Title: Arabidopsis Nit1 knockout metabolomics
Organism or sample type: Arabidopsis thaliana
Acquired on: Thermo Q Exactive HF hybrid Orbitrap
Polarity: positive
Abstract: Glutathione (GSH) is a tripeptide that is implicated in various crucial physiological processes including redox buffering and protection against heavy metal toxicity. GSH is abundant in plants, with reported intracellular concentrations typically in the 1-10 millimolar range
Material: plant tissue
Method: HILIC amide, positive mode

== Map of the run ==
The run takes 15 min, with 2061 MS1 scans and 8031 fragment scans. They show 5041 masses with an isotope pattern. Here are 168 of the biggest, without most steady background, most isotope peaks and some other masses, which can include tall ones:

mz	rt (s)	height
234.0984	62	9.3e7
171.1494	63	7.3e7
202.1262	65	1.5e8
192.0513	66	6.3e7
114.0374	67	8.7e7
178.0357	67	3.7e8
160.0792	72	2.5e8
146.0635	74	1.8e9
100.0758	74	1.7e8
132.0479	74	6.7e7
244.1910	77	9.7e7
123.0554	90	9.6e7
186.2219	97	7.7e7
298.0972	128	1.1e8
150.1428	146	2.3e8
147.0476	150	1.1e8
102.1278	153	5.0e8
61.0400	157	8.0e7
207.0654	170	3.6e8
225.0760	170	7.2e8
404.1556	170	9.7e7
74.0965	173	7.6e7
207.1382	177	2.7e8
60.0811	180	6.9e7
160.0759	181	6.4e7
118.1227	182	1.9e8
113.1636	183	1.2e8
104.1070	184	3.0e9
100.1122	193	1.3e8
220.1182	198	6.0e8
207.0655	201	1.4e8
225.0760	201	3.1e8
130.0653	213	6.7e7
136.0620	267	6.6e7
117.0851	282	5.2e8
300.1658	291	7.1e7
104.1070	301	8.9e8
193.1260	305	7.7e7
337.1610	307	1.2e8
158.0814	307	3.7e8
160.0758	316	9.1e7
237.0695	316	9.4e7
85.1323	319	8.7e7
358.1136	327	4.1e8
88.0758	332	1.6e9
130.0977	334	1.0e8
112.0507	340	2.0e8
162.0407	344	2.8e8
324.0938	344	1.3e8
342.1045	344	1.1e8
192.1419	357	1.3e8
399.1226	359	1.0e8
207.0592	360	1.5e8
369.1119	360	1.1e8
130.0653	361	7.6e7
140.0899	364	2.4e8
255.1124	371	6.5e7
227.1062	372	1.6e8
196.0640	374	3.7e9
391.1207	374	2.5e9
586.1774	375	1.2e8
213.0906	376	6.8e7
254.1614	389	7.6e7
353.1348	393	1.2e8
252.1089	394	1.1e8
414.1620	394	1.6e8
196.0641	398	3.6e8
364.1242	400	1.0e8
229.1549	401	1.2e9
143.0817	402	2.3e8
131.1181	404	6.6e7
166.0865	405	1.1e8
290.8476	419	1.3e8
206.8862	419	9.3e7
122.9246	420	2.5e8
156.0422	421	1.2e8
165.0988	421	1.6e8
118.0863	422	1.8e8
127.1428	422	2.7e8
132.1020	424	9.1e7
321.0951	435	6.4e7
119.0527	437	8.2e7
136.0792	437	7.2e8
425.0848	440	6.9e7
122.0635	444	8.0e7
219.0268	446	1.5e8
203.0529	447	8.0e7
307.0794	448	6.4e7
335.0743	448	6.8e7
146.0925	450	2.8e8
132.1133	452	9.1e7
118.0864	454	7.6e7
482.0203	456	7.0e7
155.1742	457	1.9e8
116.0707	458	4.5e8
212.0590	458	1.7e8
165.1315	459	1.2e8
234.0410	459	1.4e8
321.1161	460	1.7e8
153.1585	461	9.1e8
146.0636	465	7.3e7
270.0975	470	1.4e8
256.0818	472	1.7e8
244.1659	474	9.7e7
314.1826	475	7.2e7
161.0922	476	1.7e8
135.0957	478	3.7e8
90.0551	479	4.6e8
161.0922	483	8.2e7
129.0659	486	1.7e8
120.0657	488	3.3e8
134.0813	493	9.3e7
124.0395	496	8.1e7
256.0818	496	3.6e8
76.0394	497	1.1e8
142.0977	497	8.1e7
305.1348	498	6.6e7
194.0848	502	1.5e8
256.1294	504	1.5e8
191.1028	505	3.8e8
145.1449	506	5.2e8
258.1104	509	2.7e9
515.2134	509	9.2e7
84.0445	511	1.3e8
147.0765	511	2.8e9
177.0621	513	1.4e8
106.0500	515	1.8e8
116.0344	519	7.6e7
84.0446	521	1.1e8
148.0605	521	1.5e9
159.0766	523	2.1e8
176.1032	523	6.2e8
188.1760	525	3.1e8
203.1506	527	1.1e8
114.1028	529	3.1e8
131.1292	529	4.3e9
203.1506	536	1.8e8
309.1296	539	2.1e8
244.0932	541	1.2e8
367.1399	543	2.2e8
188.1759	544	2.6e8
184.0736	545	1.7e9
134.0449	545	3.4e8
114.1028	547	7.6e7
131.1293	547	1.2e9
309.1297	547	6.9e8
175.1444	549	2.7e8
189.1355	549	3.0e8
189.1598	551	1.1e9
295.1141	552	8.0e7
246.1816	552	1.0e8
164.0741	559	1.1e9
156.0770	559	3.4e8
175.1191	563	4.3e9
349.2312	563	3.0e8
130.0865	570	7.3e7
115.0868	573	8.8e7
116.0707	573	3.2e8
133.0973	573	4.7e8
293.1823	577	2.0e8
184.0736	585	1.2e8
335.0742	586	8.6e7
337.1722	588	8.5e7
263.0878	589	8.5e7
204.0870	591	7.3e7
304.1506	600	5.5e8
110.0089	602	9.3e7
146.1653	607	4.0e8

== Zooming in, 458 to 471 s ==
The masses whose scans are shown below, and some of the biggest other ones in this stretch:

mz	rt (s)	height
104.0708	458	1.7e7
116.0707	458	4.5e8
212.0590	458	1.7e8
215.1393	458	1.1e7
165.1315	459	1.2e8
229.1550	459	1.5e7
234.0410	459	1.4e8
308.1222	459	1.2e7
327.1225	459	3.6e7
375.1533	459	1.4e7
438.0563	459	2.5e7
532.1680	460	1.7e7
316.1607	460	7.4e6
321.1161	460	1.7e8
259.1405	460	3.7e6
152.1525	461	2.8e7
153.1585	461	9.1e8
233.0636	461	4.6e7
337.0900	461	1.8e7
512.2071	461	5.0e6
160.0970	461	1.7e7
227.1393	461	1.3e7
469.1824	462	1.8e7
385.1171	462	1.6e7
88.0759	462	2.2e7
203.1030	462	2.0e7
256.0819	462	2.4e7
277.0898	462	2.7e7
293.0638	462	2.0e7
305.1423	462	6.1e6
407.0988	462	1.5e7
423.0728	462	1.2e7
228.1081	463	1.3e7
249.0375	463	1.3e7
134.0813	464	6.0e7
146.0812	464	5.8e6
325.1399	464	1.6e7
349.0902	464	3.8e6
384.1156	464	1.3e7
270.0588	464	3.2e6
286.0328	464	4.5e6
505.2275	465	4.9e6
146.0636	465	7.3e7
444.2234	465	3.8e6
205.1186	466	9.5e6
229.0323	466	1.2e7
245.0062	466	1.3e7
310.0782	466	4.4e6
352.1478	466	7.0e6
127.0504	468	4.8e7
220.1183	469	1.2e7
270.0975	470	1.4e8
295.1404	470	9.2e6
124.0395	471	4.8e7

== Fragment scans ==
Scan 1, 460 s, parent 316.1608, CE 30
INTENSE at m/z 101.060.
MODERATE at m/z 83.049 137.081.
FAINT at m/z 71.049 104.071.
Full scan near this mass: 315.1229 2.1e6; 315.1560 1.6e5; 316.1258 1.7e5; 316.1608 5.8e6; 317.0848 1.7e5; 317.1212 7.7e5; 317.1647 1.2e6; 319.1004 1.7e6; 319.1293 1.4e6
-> Ion formula C11H26NO9+; adduct and structure open. Estimated probability 0.98.
Assigned peaks: 137.081 = C5H13O4+ | 101.060 = C5H9O2+ | 83.049 = C5H7O+ | 71.049 = C4H7O+

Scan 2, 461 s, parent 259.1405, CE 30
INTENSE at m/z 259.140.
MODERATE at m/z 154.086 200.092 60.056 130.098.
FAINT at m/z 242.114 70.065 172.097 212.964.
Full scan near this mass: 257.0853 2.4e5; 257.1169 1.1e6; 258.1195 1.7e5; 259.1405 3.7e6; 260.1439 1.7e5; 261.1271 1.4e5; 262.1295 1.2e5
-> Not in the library, but it fragments like Octopine (CC(NC(CCCN=C(N)N)C(=O)O)C(=O)O) offset by +12.0000 = +C. Ion C10H19N4O4+, neutral C10H18N4O4. The scaffold is a hypothesis.
Assigned peaks: 259.140 = C10H19N4O4+ (precursor) | 242.114 = C10H16N3O4+ (NH3 lost) | 200.092 = C9H14NO4+ (CH5N3 lost) | 154.086 = C8H12NO2+ | 130.098 = C5H12N3O+ | 70.065 = C4H8N+

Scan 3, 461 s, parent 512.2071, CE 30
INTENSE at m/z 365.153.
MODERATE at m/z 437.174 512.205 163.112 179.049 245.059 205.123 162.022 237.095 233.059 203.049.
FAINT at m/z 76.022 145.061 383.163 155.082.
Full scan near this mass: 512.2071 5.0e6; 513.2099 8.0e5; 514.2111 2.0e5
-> Ion C23H34N3O8S+, likely [M+H]+ of C23H33N3O8S; structure open. Estimated probability 0.78. Class: Carboxylic acids and derivatives.
Structure candidates for C23H33N3O8S [M+H]+, most likely first: CCCC(SCC(NC(=O)CCC(N)C(=O)O)C(=O)NCC(=O)O)C1(C)OC(=O)C2=C1CCC=C2 0.15 | CC(C)(C)c1ccc(C(CC(=O)O)SCC(NC(=O)CCC(N)C(=O)O)C(=O)NCC(=O)O)cc1 (in silico) 0.05 | not listed 0.80
Assigned peaks: 512.205 = C23H34N3O8S+ (precursor) | 437.174 = C21H29N2O6S+ (C2H5NO2 lost) | 383.163 = C18H27N2O5S+ | 365.153 = C18H25N2O4S+ | 237.095 = C13H17O2S+ | 205.123 = C13H17O2+ | 163.112 = C11H15O+ | 162.022 = C5H8NO3S+ | 155.082 = C7H11N2O2+ | 145.061 = C5H9N2O3+ | 76.022 = C2H6NS+

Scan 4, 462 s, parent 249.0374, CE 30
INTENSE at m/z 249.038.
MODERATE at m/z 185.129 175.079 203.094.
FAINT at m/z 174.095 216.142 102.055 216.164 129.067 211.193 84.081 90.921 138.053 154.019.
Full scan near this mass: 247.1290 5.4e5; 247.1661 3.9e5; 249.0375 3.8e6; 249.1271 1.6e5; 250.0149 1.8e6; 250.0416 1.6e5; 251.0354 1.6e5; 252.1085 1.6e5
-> Ion formula C7H14KO7+; adduct and structure open. This ion alone may not settle the call.

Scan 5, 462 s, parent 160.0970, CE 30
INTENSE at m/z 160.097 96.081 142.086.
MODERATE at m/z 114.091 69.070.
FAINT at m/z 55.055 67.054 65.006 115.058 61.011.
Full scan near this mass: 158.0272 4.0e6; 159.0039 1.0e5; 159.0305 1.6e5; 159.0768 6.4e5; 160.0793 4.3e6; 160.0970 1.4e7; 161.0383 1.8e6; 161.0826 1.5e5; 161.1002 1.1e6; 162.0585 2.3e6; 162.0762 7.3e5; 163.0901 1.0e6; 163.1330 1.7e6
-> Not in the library, but it fragments like 2-amino-3-hydroxynonanoic acid (CCCCCCC(O)C(N)C(=O)O) offset by -30.0470 = -C2H6. Formula C7H13NO3, [M+H]+. Treat the relationship as a lead only.
Assigned peaks: 160.097 = C7H14NO3+ (precursor) | 142.086 = C7H12NO2+ (H2O lost) | 114.091 = C6H12NO+ (CH2O2 lost) | 96.081 = C6H10N+ (CH2O2 + H2O lost) | 69.070 = C5H9+ (C2H5NO3 lost) | 67.054 = C5H7+ (C2H7NO3 lost) | 55.055 = C4H7+

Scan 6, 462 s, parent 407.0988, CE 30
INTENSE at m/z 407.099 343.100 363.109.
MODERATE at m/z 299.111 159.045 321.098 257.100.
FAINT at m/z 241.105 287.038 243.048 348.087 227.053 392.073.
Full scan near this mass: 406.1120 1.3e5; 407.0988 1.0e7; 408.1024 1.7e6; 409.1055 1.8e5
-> Ion C14H24NaO10S+, likely [M+Na]+ of C14H24O10S; structure open. Estimated probability 0.71.
Assigned peaks: 407.099 = C14H24NaO10S+ (precursor) | 363.109 = C13H24NaO8S+ (CO2 lost) | 343.100 = C13H20NaO9+ (CH4OS lost) | 321.098 = C11H22NaO7S+ (C3H2O3 lost) | 299.111 = C12H20NaO7+ | 287.038 = C9H12NaO9+ | 257.100 = C10H18NaO6+ | 243.048 = C8H12NaO7+ | 241.105 = C10H18NaO5+ | 227.053 = C8H12NaO6+

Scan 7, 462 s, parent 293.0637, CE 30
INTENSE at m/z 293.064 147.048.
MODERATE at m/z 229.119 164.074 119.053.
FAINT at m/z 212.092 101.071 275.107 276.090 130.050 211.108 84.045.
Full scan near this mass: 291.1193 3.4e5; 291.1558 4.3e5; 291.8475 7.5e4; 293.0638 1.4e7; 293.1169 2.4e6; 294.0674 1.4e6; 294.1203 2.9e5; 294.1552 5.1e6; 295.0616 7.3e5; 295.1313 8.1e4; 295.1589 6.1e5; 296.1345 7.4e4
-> Ion formula C9H18KO8+; adduct and structure open. This ion alone may not settle the call.

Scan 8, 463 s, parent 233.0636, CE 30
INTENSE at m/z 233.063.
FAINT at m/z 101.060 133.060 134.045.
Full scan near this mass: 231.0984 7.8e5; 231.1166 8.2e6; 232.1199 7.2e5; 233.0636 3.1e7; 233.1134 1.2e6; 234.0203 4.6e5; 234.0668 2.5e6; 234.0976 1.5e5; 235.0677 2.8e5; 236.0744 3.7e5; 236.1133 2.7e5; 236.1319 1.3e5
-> Ion C7H14NaO7+, likely [M+Na]+ of C7H14O7; structure open. This ion alone may not settle the call. Estimated probability 0.92.
Assigned peaks: 233.063 = C7H14NaO7+ (precursor) | 101.060 = C5H9O2+

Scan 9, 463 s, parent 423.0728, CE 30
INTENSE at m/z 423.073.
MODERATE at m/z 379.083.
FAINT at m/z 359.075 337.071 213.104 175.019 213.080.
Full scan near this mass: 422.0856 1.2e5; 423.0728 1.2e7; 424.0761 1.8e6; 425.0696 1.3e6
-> Elutes with scan 6, and together they fit one molecule, C14H24O10S, as [M+Na]+ there and [M+K]+ here. Going by this scan only: Losses from the precursor: CO2 to 379.083, C3H2O3 to 337.071. Candidate ion formulas, none certain: C17H20NaO9S+, score 0.49. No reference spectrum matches.

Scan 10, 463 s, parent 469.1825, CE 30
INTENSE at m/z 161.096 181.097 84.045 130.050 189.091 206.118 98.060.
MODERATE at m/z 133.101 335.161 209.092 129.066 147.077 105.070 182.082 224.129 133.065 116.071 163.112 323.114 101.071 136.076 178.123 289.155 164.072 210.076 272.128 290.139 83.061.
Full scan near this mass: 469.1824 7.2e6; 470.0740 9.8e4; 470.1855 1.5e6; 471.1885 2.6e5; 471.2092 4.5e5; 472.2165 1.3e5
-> Ion C21H29N2O10+, likely [M+H]+ of C21H28N2O10; structure open. Estimated probability 0.81.
Assigned peaks: 335.161 = C17H23N2O5+ | 323.114 = C16H19O7+ | 290.139 = C16H20NO4+ | 289.155 = C16H21N2O3+ | 272.128 = C16H18NO3+ | 224.129 = C12H18NO3+ | 210.076 = C10H12NO4+ | 209.092 = C10H13N2O3+ | 206.118 = C12H16NO2+ | 189.091 = C12H13O2+ | 182.082 = C9H12NO3+ | 181.097 = C9H13N2O2+ | 178.123 = C11H16NO+ | 164.072 = C9H10NO2+ | 163.112 = C11H15O+ | 161.096 = C11H13O+ | 147.077 = C5H11N2O3+ | 136.076 = C8H10NO+ | 133.101 = C10H13+ | 133.065 = C9H9O+ | 130.050 = C5H8NO3+ | 129.066 = C5H9N2O2+ | 116.071 = C5H10NO2+ | 105.070 = C8H9+ | 101.071 = C4H9N2O+ | 98.060 = C5H8NO+ | 84.045 = C4H6NO+ | 83.061 = C4H7N2+

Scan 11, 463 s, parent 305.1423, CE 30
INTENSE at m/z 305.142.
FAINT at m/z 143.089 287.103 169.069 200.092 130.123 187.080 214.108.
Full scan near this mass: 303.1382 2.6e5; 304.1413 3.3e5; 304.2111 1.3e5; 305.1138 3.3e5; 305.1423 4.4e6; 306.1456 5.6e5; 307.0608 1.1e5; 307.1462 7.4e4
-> Losses from the precursor: C6H10O5 to 143.089. No formula scored well. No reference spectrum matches.

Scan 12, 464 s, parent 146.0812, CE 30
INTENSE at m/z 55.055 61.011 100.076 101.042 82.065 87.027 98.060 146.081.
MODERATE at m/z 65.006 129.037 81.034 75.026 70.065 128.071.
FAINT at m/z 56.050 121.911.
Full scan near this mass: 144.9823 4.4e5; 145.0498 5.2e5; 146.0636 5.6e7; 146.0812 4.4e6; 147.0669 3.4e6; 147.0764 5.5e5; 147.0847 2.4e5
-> [M+H]+ of C6H11NO3; a weak lead is N-Isobutyrylglycine, CC(C)C(=O)NCC(=O)O or something close to it. Estimated probability 0.65. The spectrum may be mixed.
Structure candidates for C6H11NO3 [M+H]+, most likely first: N-Isobutyrylglycine, CC(C)C(=O)NCC(=O)O 0.21 | O=C(O)C1CCC(O)CN1 0.04 | not listed 0.75
Assigned peaks: 146.081 = C6H12NO3+ (precursor) | 128.071 = C6H10NO2+ (H2O lost) | 100.076 = C5H10NO+ (CH2O2 lost) | 98.060 = C5H8NO+ (CH4O2 lost) | 82.065 = C5H8N+ (CH2O2 + H2O lost) | 81.034 = C5H5O+ | 70.065 = C4H8N+ (C2H4O3 lost) | 56.050 = C3H6N+ (C3H6O3 lost) | 55.055 = C4H7+ (C2H5NO3 lost)

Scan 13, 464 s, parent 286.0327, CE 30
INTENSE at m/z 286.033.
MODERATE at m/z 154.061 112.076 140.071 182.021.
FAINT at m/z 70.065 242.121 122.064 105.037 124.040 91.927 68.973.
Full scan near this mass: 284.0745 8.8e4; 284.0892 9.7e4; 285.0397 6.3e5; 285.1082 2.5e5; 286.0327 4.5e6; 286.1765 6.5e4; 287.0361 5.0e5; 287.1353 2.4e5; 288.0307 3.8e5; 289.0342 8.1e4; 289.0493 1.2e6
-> Fragments with one fitting formula: 154.061 C6H8N3O2+, 124.040 C6H6NO2+, 70.065 C4H8N+. Commonly read as 70.065 (proline immonium), though other structures fit. No formula scored well. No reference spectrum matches.

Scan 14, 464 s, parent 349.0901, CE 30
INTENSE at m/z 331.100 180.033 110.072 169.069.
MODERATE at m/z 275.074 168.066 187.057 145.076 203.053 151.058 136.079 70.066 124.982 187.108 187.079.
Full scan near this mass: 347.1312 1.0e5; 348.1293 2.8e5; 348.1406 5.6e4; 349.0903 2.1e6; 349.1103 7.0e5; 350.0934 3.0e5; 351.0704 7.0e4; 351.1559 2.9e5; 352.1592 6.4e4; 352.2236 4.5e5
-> Ion formula C12H22KO9+; adduct and structure open. This ion alone may not settle the call.

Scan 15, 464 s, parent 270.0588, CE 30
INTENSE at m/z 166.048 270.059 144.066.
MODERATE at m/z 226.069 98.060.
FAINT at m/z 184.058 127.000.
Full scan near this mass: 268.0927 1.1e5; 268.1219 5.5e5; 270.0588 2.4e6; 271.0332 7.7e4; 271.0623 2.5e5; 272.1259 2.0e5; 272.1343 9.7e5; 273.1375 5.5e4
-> Ion C9H13NNaO7+, likely [M+Na]+ of C9H13NO7; structure open. Estimated probability 0.96.
Structure candidates for C9H13NO7 [M+Na]+, most likely first: CC(=O)NC(CCOC(=O)CC(=O)O)C(=O)O (in silico) 0.19 | not listed 0.81
Assigned peaks: 270.059 = C9H13NNaO7+ (precursor) | 226.069 = C8H13NNaO5+ (CO2 lost) | 184.058 = C6H11NNaO4+ (C3H2O3 lost) | 166.048 = C6H9NNaO3+ | 144.066 = C6H10NO3+ | 127.000 = C3H4NaO4+ | 98.060 = C5H8NO+

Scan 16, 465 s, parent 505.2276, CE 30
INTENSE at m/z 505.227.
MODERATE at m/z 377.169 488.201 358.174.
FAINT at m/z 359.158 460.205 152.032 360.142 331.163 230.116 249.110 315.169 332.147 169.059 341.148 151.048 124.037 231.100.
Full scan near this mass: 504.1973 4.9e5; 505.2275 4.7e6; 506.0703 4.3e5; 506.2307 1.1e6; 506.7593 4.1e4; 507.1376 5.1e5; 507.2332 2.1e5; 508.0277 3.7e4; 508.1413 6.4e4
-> Losses from the precursor: NH3 to 488.201, CH3NO to 460.205. Candidate ion formulas, none certain: C22H34N4NaO8+, score 0.76. Top candidate: [M+Na]+ of C22H34N4O8. If C22H34N4NaO8+: peaks explained: 488.201 C22H31N3NaO8+, 460.205 C21H31N3NaO7+, 377.169 C17H26N2NaO6+, 360.142 C17H23NNaO6+, 359.158 C17H24N2NaO5+, 358.174 C17H25N3NaO4+, 341.148 C17H22N2NaO4+, 332.147 C16H23NNaO5+, 331.163 C16H24N2NaO4+, 315.169 C16H24N2NaO3+, 249.110 C12H18NaO4+, 231.100 C12H16NaO3+, 230.116 C12H17NNaO2+, 169.059 C5H10N2NaO3+, 152.032 C5H7NNaO3+, 151.048 C5H8N2NaO2+, 124.037 C4H7NNaO2+. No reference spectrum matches.

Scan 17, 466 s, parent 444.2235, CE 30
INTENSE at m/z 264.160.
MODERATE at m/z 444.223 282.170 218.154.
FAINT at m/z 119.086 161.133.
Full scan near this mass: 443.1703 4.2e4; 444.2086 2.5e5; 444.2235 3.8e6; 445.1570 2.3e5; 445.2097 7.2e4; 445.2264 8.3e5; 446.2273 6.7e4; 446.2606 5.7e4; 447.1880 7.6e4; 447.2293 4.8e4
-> Ion formula C21H34NO9+; adduct and structure open. Estimated probability 0.97.
Assigned peaks: 444.223 = C21H34NO9+ (precursor) | 282.170 = C15H24NO4+ | 264.160 = C15H22NO3+ | 218.154 = C14H20NO+ | 161.133 = C12H17+ | 119.086 = C9H11+

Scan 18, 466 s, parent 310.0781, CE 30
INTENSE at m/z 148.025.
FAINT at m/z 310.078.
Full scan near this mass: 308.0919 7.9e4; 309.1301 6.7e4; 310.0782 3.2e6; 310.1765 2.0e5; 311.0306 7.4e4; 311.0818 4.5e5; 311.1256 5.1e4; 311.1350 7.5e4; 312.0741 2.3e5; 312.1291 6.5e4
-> Tentative composition C11H20NO5S2+. Estimated probability 0.51.
Structure candidates for C11H19NO5S2 [M+H]+, most likely first: CSC=CCC(=N)SC1OC(CO)C(O)C(O)C1O (in silico) 0.12 | not listed 0.88
Assigned peaks: 310.078 = C11H20NO5S2+ (precursor) | 148.025 = C5H10NS2+

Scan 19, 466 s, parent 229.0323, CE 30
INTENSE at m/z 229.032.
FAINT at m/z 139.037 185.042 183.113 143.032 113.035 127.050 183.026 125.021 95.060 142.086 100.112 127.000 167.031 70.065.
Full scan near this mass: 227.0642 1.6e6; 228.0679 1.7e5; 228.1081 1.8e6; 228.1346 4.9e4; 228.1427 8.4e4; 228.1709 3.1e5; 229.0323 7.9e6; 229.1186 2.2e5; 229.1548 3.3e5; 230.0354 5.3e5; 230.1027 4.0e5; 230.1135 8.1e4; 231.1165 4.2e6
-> Losses from the precursor: CO2 to 185.042, CH2O2 to 183.026, C3H2O3 to 143.032. Fragments with one fitting formula: 113.035 C4H5N2O2+. No formula scored well. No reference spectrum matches.

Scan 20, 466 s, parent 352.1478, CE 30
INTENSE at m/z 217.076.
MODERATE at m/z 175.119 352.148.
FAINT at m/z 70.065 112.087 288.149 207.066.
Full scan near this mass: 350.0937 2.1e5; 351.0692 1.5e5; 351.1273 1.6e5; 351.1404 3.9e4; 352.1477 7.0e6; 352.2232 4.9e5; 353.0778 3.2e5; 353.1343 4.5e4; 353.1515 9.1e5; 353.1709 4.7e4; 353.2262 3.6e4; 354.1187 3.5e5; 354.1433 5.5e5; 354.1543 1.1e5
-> Fragments with one fitting formula: 112.087 C5H10N3+, 70.065 C4H8N+. No formula scored well. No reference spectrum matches.

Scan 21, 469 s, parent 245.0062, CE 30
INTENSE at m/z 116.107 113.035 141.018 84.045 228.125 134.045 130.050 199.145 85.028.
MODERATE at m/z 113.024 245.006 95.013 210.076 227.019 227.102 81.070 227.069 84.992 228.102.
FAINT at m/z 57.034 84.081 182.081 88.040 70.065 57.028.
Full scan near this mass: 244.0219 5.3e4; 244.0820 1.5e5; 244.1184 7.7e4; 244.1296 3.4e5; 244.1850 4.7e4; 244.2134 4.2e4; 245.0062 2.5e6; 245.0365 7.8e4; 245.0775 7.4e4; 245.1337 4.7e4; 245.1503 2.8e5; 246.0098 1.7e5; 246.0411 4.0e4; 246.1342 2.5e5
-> Ion formula C7H10KO7+; adduct and structure open. This ion alone may not settle the call. Much of the strong signal is not assigned to this ion.

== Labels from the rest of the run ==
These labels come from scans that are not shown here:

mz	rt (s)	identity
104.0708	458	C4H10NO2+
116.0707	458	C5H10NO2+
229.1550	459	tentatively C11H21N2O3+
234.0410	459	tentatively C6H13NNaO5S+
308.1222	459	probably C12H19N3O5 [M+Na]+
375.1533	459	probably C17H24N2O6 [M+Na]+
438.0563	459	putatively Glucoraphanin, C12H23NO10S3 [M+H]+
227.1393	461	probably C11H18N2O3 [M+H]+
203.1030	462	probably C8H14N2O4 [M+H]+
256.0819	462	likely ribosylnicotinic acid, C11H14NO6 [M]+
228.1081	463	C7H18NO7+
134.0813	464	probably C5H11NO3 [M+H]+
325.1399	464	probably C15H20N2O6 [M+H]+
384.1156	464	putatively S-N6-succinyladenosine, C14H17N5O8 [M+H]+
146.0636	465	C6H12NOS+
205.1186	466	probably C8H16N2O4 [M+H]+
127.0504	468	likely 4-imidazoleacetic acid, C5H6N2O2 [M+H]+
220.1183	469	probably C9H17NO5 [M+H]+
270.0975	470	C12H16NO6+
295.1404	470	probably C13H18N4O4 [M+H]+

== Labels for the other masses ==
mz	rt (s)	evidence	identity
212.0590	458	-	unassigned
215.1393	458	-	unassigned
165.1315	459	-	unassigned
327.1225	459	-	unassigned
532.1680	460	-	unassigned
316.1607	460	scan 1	C11H26NO9+, which with 321.1161 and 337.0900 fits [M+NH4]+ of C11H22O9
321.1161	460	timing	probably [M+Na]+ of the molecule that gives 316.1607 (C11H22O9)
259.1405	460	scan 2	C10H19N4O4+
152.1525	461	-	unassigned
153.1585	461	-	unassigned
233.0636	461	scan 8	probably C7H14O7 [M+Na]+
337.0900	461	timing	probably [M+K]+ of the molecule that gives 316.1607 (C11H22O9)
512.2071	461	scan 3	probably C23H33N3O8S [M+H]+
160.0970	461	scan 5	probably C7H13NO3 [M+H]+
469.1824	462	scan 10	probably C21H28N2O10 [M+H]+
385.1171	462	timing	probably [M+H]+ of the molecule that gives 407.0988 (C14H24O10S)
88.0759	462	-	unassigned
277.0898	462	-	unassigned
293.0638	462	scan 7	probably C9H18KO8+
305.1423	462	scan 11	unassigned
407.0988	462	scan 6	probably C14H24O10S [M+Na]+
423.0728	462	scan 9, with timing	probably [M+K]+ of the molecule that gives 407.0988 (C14H24O10S)
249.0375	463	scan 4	probably C7H14KO7+
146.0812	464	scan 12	tentatively N-Isobutyrylglycine or an isomer, C6H11NO3 [M+H]+ (the spectrum may be mixed)
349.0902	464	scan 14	probably C12H22KO9+
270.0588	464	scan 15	probably C9H13NO7 [M+Na]+
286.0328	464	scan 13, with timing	probably [M+K]+ of the molecule that gives 270.0588 (C9H13NO7)
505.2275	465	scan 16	unassigned
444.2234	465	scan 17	C21H34NO9+
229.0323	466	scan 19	unassigned
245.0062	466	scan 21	probably C7H10KO7+ (the spectrum may be mixed)
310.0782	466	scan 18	tentatively C11H20NO5S2+
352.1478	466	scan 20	unassigned
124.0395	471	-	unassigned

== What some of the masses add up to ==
- At 460 s, 3 masses probably come from one molecule, C11H22O9: 316.1607 [M+NH4]+, 321.1161 [M+Na]+ and 337.0900 [M+K]+.
- At 462 s, 3 masses probably come from one molecule, C14H24O10S: 407.0988 [M+Na]+, 385.1171 [M+H]+ and 423.0728 [M+K]+.
- At 464 s, 2 masses probably come from one molecule, C9H13NO7: 270.0588 [M+Na]+ and 286.0328 [M+K]+.